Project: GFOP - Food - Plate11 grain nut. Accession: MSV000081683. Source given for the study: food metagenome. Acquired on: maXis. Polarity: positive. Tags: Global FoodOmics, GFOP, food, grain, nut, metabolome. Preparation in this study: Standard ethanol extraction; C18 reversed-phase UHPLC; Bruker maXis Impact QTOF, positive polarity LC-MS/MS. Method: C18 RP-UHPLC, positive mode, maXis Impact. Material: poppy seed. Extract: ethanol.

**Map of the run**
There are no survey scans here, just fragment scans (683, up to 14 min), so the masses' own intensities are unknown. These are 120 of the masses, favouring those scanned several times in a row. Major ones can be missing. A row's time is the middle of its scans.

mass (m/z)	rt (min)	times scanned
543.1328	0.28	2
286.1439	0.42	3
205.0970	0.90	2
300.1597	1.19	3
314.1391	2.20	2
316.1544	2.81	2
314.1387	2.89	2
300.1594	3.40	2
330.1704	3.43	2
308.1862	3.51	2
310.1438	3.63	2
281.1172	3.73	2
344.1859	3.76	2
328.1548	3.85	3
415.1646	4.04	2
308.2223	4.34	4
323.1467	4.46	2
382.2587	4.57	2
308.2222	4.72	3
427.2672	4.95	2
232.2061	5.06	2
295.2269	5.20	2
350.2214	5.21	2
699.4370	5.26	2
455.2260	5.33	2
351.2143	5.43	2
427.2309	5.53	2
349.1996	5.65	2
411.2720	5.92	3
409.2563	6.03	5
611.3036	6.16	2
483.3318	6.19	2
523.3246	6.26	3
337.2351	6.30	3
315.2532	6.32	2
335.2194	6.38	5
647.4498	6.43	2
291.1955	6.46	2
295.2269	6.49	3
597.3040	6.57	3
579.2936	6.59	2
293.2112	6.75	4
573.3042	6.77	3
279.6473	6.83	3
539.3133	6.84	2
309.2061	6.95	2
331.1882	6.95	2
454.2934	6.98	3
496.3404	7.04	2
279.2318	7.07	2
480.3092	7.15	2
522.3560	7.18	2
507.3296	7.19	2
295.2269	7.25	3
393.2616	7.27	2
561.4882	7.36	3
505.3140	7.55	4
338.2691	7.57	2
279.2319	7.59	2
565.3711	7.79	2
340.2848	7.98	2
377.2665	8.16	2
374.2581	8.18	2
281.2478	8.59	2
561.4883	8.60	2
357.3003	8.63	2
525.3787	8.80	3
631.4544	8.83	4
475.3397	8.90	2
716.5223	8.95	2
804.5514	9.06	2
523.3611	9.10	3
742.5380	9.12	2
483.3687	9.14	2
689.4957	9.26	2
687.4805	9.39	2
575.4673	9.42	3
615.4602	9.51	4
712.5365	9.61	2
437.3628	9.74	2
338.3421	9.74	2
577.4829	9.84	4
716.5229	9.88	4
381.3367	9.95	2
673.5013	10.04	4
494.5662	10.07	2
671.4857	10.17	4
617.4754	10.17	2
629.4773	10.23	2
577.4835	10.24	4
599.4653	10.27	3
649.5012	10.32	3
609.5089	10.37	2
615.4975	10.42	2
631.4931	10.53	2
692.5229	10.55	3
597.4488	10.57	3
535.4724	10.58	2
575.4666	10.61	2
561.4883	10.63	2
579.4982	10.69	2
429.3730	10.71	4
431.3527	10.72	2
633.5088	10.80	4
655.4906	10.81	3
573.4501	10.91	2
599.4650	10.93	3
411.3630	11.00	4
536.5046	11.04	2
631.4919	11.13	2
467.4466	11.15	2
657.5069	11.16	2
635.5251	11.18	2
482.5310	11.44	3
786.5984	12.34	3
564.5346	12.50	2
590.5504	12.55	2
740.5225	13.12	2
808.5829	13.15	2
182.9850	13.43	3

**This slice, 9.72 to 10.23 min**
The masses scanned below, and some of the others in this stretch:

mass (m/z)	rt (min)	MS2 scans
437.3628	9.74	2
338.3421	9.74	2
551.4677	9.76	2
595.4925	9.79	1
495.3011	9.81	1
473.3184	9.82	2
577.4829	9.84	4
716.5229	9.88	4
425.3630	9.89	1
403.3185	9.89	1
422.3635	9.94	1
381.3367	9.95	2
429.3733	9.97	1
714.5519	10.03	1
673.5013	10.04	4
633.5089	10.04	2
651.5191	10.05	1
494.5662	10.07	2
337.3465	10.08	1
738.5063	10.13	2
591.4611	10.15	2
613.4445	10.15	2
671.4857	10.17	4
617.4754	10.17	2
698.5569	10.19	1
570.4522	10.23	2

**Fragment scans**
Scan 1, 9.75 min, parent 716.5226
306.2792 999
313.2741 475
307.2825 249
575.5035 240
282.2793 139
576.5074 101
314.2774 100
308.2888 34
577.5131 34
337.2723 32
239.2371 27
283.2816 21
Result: Tentatively LNAPE 16:0/N-18:2, CCCCCC=CCC=CCCCCCCCC(=O)NCCOP(=O)(O)OCC(O)COC(=O)CCCCCCCCCCCCCCC or a related isomer (C39H74NO8P, [M+H]+).
Assigned peaks:
- m/z 282.2793 C18H36NO+
- m/z 306.2792 C20H36NO+
- m/z 313.2741 C19H37O3+
- m/z 575.5035 C37H67O4+

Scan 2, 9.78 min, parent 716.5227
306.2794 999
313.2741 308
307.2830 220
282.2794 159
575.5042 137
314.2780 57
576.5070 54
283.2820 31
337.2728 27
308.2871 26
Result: Tentatively LNAPE 16:0/N-18:2, CCCCCC=CCC=CCCCCCCCC(=O)NCCOP(=O)(O)OCC(O)COC(=O)CCCCCCCCCCCCCCC or a related isomer (C39H74NO8P, [M+H]+).
Assigned peaks:
- m/z 282.2794 C18H36NO+
- m/z 306.2794 C20H36NO+
- m/z 313.2741 C19H37O3+
- m/z 575.5042 C37H67O4+

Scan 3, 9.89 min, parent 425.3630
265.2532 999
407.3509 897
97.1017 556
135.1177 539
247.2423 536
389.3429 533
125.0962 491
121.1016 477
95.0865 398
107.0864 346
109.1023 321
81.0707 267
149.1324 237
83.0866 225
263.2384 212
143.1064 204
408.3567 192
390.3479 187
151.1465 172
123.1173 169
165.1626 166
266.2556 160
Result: Ion C26H49O4+, likely [M+H]+ of C26H48O4; structure open.
Assigned peaks:
- m/z 81.0707 C6H9+
- m/z 83.0866 C6H11+
- m/z 95.0865 C7H11+
- m/z 97.1017 C7H13+
- m/z 107.0864 C8H11+
- m/z 109.1023 C8H13+
- m/z 121.1016 C9H13+
- m/z 123.1173 C9H15+
- m/z 125.0962 C8H13O+
- m/z 135.1177 C10H15+
- m/z 143.1064 C8H15O2+
- m/z 149.1324 C11H17+
- m/z 247.2423 C18H31+
- m/z 263.2384 C18H31O+
- m/z 265.2532 C18H33O+
- m/z 389.3429 C26H45O2+ (2 H2O lost)
Possible structures for C26H48O4 [M+H]+ (probability):
- 3-hydroxy octanoic acid-C18:1, CCCCCCCCC=CCCCCCCCC(=O)OC(CCCCC)CC(=O)O, p=21%
- CCCCCCCCC=CCCCCCCCC(=O)OCCCCCCCC(=O)O (in silico), p=8%
- none of these, p=71%

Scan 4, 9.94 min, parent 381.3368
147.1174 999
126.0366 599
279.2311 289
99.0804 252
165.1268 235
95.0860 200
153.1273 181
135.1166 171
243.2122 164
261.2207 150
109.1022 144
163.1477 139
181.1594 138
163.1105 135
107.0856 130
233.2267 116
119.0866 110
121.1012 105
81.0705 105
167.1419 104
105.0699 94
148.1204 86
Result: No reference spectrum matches. No formula scored well. By mass alone: 153.1273 C10H17O+, 147.1174 C11H15+, 121.1012 C9H13+, 107.0856 C8H11+, 105.0699 C8H9+, 99.0804 C6H11O+, 95.0860 C7H11+, 81.0705 C6H9+.

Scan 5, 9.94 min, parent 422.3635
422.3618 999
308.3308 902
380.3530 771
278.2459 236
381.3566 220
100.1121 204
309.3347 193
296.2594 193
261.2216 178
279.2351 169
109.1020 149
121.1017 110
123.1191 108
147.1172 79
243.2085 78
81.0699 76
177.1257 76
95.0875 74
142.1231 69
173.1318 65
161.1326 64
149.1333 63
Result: Ion formula C26H48NO3+; adduct and structure open.

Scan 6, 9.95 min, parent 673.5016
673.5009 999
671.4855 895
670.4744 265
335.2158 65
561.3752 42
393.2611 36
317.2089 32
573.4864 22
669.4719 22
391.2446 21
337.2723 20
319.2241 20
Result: Tentative composition C39H70NaO7+. A better scan would help confirm this.

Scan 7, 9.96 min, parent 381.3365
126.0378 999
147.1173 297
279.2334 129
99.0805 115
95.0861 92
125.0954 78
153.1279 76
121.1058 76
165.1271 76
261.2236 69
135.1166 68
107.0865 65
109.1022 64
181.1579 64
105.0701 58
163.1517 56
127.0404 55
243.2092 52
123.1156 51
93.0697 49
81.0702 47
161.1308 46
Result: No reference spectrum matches. No formula scored well. By mass alone: 153.1279 C10H17O+, 147.1173 C11H15+, 105.0701 C8H9+, 99.0805 C6H11O+, 95.0861 C7H11+.

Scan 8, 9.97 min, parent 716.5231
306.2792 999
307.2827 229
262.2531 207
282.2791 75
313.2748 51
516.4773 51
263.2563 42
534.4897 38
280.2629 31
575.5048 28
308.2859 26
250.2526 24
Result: Tentatively LNAPE 16:0/N-18:2, CCCCCC=CCC=CCCCCCCCC(=O)NCCOP(=O)(O)OCC(O)COC(=O)CCCCCCCCCCCCCCC or a related isomer (C39H74NO8P, [M+H]+).
Assigned peaks:
- m/z 262.2531 C18H32N+
- m/z 282.2791 C18H36NO+
- m/z 306.2792 C20H36NO+
- m/z 313.2748 C19H37O3+
- m/z 516.4773 C34H62NO2+

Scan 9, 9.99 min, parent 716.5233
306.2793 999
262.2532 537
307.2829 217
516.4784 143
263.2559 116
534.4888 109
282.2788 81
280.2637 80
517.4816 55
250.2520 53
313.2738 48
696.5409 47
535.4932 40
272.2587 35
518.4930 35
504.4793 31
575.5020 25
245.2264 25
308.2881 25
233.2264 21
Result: Ion formula C39H75NO8P+; adduct and structure open. Class: Glycerophospholipids. A better scan would help confirm this.
Assigned peaks:
- m/z 262.2532 C18H32N+
- m/z 280.2637 C18H34NO+
- m/z 306.2793 C20H36NO+
- m/z 313.2738 C19H37O3+
- m/z 516.4784 C34H62NO2+
- m/z 534.4888 C34H64NO3+

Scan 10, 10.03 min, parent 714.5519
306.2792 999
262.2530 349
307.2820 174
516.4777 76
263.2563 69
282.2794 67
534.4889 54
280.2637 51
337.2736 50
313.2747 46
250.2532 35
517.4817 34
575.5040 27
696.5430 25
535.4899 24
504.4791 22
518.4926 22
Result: Tentatively the lipid HexCer 34:2;O3 (C40H75NO9, [M+H]+).
Assigned peaks:
- m/z 262.2530 C18H32N+
- m/z 280.2637 C18H34NO+
- m/z 282.2794 C18H36NO+
- m/z 306.2792 C20H36NO+
- m/z 313.2747 C19H37O3+
- m/z 337.2736 C21H37O3+
- m/z 516.4777 C34H62NO2+
- m/z 534.4889 C34H64NO3+

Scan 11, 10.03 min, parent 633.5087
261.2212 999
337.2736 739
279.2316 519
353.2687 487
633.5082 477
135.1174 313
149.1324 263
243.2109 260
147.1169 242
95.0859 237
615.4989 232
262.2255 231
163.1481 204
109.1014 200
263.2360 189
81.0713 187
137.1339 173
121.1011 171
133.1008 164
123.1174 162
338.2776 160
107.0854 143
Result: Ion C39H69O6+, likely [M+H]+ of C39H68O6; structure open.
Assigned peaks:
- m/z 95.0859 C7H11+
- m/z 107.0854 C8H11+
- m/z 109.1014 C8H13+
- m/z 121.1011 C9H13+
- m/z 123.1174 C9H15+
- m/z 133.1008 C10H13+
- m/z 135.1174 C10H15+
- m/z 147.1169 C11H15+
- m/z 149.1324 C11H17+
- m/z 163.1481 C12H19+
- m/z 243.2109 C18H27+
- m/z 261.2212 C18H29O+
- m/z 279.2316 C18H31O2+
- m/z 337.2736 C21H37O3+
- m/z 353.2687 C21H37O4+
- m/z 615.4989 C39H67O5+ (H2O lost)
- m/z 633.5082 C39H69O6+ precursor

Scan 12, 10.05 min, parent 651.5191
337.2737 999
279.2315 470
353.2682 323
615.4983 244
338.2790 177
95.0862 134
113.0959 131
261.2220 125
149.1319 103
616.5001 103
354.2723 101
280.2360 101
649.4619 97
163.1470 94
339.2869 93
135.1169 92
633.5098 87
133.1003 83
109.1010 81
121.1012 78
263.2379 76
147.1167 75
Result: Tentative composition C39H71O7+.
Assigned peaks:
- m/z 95.0862 C7H11+
- m/z 109.1010 C8H13+
- m/z 113.0959 C7H13O+
- m/z 121.1012 C9H13+
- m/z 135.1169 C10H15+
- m/z 147.1167 C11H15+
- m/z 261.2220 C18H29O+
- m/z 263.2379 C18H31O+
- m/z 337.2737 C21H37O3+
- m/z 615.4983 C39H67O5+ (2 H2O lost)
- m/z 633.5098 C39H69O6+ (H2O lost)

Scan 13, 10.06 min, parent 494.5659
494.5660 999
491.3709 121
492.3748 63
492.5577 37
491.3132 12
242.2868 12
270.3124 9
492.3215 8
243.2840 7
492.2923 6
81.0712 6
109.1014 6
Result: Tentative composition C34H72N+.

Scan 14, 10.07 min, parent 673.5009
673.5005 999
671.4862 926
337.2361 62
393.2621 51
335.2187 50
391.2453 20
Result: Tentative composition C39H70NaO7+.

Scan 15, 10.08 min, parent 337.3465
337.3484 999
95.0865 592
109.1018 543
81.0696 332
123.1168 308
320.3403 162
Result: Ion formula C23H45O+; adduct and structure open. A better scan would help confirm this.
Assigned peaks:
- m/z 81.0696 C6H9+
- m/z 95.0865 C7H11+
- m/z 109.1018 C8H13+
- m/z 123.1168 C9H15+
- m/z 337.3484 C23H45O+ precursor
Possible structures for C23H46O2 [M+H-H2O]+ (probability):
- 6-Hydroxy-4-tricosanone, CCCCCCCCCCCCCCCCCC(O)CC(=O)CCC, p=9%
- CCCCCCCCCCCCCCCCCCCC(=O)CCCO (in silico), p=3%
- none of these, p=88%

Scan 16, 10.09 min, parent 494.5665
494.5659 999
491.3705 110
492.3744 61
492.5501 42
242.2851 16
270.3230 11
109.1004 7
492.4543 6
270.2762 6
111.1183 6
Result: Tentative composition C34H72N+.

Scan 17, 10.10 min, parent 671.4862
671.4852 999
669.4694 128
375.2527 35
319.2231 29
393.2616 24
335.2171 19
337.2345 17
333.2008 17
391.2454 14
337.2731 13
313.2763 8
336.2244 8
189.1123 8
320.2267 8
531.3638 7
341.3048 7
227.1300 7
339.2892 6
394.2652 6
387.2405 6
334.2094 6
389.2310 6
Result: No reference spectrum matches. No formula scored well.

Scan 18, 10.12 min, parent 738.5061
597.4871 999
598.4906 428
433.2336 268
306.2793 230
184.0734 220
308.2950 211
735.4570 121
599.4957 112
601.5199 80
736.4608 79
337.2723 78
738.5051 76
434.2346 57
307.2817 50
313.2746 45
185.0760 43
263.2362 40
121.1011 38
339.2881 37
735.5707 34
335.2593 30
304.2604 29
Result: Ion formula C41H73NO8P+; adduct and structure open.

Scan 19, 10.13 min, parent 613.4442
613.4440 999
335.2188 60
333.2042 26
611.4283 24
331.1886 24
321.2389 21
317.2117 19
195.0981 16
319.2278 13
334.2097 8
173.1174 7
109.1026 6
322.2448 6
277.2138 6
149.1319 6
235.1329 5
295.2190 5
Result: Tentative composition C36H62NaO6+.

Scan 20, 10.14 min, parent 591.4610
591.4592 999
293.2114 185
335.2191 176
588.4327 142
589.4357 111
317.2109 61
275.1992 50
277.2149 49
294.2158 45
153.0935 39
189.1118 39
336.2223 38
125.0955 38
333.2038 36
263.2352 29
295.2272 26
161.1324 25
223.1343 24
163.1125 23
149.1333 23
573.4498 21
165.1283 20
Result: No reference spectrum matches. No formula scored well. By mass alone: 165.1283 C11H17O+, 163.1125 C11H15O+, 161.1324 C12H17+, 149.1333 C11H17+.

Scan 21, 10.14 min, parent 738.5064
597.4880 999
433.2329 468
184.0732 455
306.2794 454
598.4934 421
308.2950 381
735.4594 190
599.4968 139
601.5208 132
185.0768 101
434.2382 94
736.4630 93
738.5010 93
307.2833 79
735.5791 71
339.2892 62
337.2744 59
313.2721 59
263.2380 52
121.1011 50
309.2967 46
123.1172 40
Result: Ion formula C41H73NO8P+; adduct and structure open.

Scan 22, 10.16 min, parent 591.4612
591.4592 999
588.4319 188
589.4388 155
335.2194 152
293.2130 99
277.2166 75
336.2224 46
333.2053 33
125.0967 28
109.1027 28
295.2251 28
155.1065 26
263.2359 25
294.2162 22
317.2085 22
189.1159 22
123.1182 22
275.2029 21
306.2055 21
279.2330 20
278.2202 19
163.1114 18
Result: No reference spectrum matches. No formula scored well. By mass alone: 125.0967 C8H13O+.

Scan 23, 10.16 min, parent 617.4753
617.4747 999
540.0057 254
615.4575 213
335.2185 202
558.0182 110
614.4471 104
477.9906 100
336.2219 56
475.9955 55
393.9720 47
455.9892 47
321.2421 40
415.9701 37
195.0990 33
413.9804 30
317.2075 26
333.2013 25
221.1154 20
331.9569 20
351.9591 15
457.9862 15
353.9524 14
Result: Tentative composition C36H66NaO6+.

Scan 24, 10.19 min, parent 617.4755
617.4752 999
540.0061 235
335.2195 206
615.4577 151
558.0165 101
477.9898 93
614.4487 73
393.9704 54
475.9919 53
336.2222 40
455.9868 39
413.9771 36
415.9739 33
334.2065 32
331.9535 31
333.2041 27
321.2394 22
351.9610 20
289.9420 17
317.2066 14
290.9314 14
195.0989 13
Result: Tentative composition C36H66NaO6+.

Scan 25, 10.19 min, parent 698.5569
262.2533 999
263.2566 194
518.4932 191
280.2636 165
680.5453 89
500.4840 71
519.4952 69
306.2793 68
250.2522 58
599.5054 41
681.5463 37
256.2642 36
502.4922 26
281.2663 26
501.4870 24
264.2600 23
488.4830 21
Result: Ion C40H76NO8+, likely [M+H]+ of C40H75NO8; structure open. Class: Sphingolipids.
Assigned peaks:
- m/z 262.2533 C18H32N+
- m/z 280.2636 C18H34NO+
- m/z 306.2793 C20H36NO+
- m/z 500.4840 C34H62NO+
- m/z 518.4932 C34H64NO2+
- m/z 599.5054 C39H67O4+

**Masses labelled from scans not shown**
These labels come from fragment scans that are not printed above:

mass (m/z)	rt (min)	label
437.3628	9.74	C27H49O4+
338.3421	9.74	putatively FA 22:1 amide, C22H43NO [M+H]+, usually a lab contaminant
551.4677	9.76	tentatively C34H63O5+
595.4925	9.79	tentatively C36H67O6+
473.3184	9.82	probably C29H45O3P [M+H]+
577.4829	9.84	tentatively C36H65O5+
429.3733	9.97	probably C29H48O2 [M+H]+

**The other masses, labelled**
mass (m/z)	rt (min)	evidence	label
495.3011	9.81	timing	probably [M+Na]+ of the molecule that gives 473.3184 (C29H45O3P)
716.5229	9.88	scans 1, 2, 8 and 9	tentatively LNAPE 16:0/N-18:2 or an isomer, C39H74NO8P [M+H]+
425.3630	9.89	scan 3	probably C26H48O4 [M+H]+
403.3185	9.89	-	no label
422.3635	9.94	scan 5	probably C26H48NO3+
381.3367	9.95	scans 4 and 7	no label
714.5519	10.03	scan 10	tentatively HexCer 34:2;O3, C40H75NO9 [M+H]+
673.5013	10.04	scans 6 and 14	tentatively C39H70NaO7+
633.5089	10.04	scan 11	probably C39H68O6 [M+H]+
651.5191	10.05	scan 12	tentatively C39H71O7+
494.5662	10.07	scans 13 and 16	tentatively C34H72N+
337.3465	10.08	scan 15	probably C23H45O+
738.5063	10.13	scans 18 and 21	probably C41H73NO8P+
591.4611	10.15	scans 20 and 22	no label
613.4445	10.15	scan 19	tentatively C36H62NaO6+
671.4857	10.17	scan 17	no label
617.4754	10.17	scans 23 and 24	tentatively C36H66NaO6+
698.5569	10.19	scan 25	probably C40H75NO8 [M+H]+
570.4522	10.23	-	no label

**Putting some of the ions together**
- At 9.82 min, 2 masses probably come from one molecule, C29H45O3P: 473.3184 [M+H]+ and 495.3011 [M+Na]+.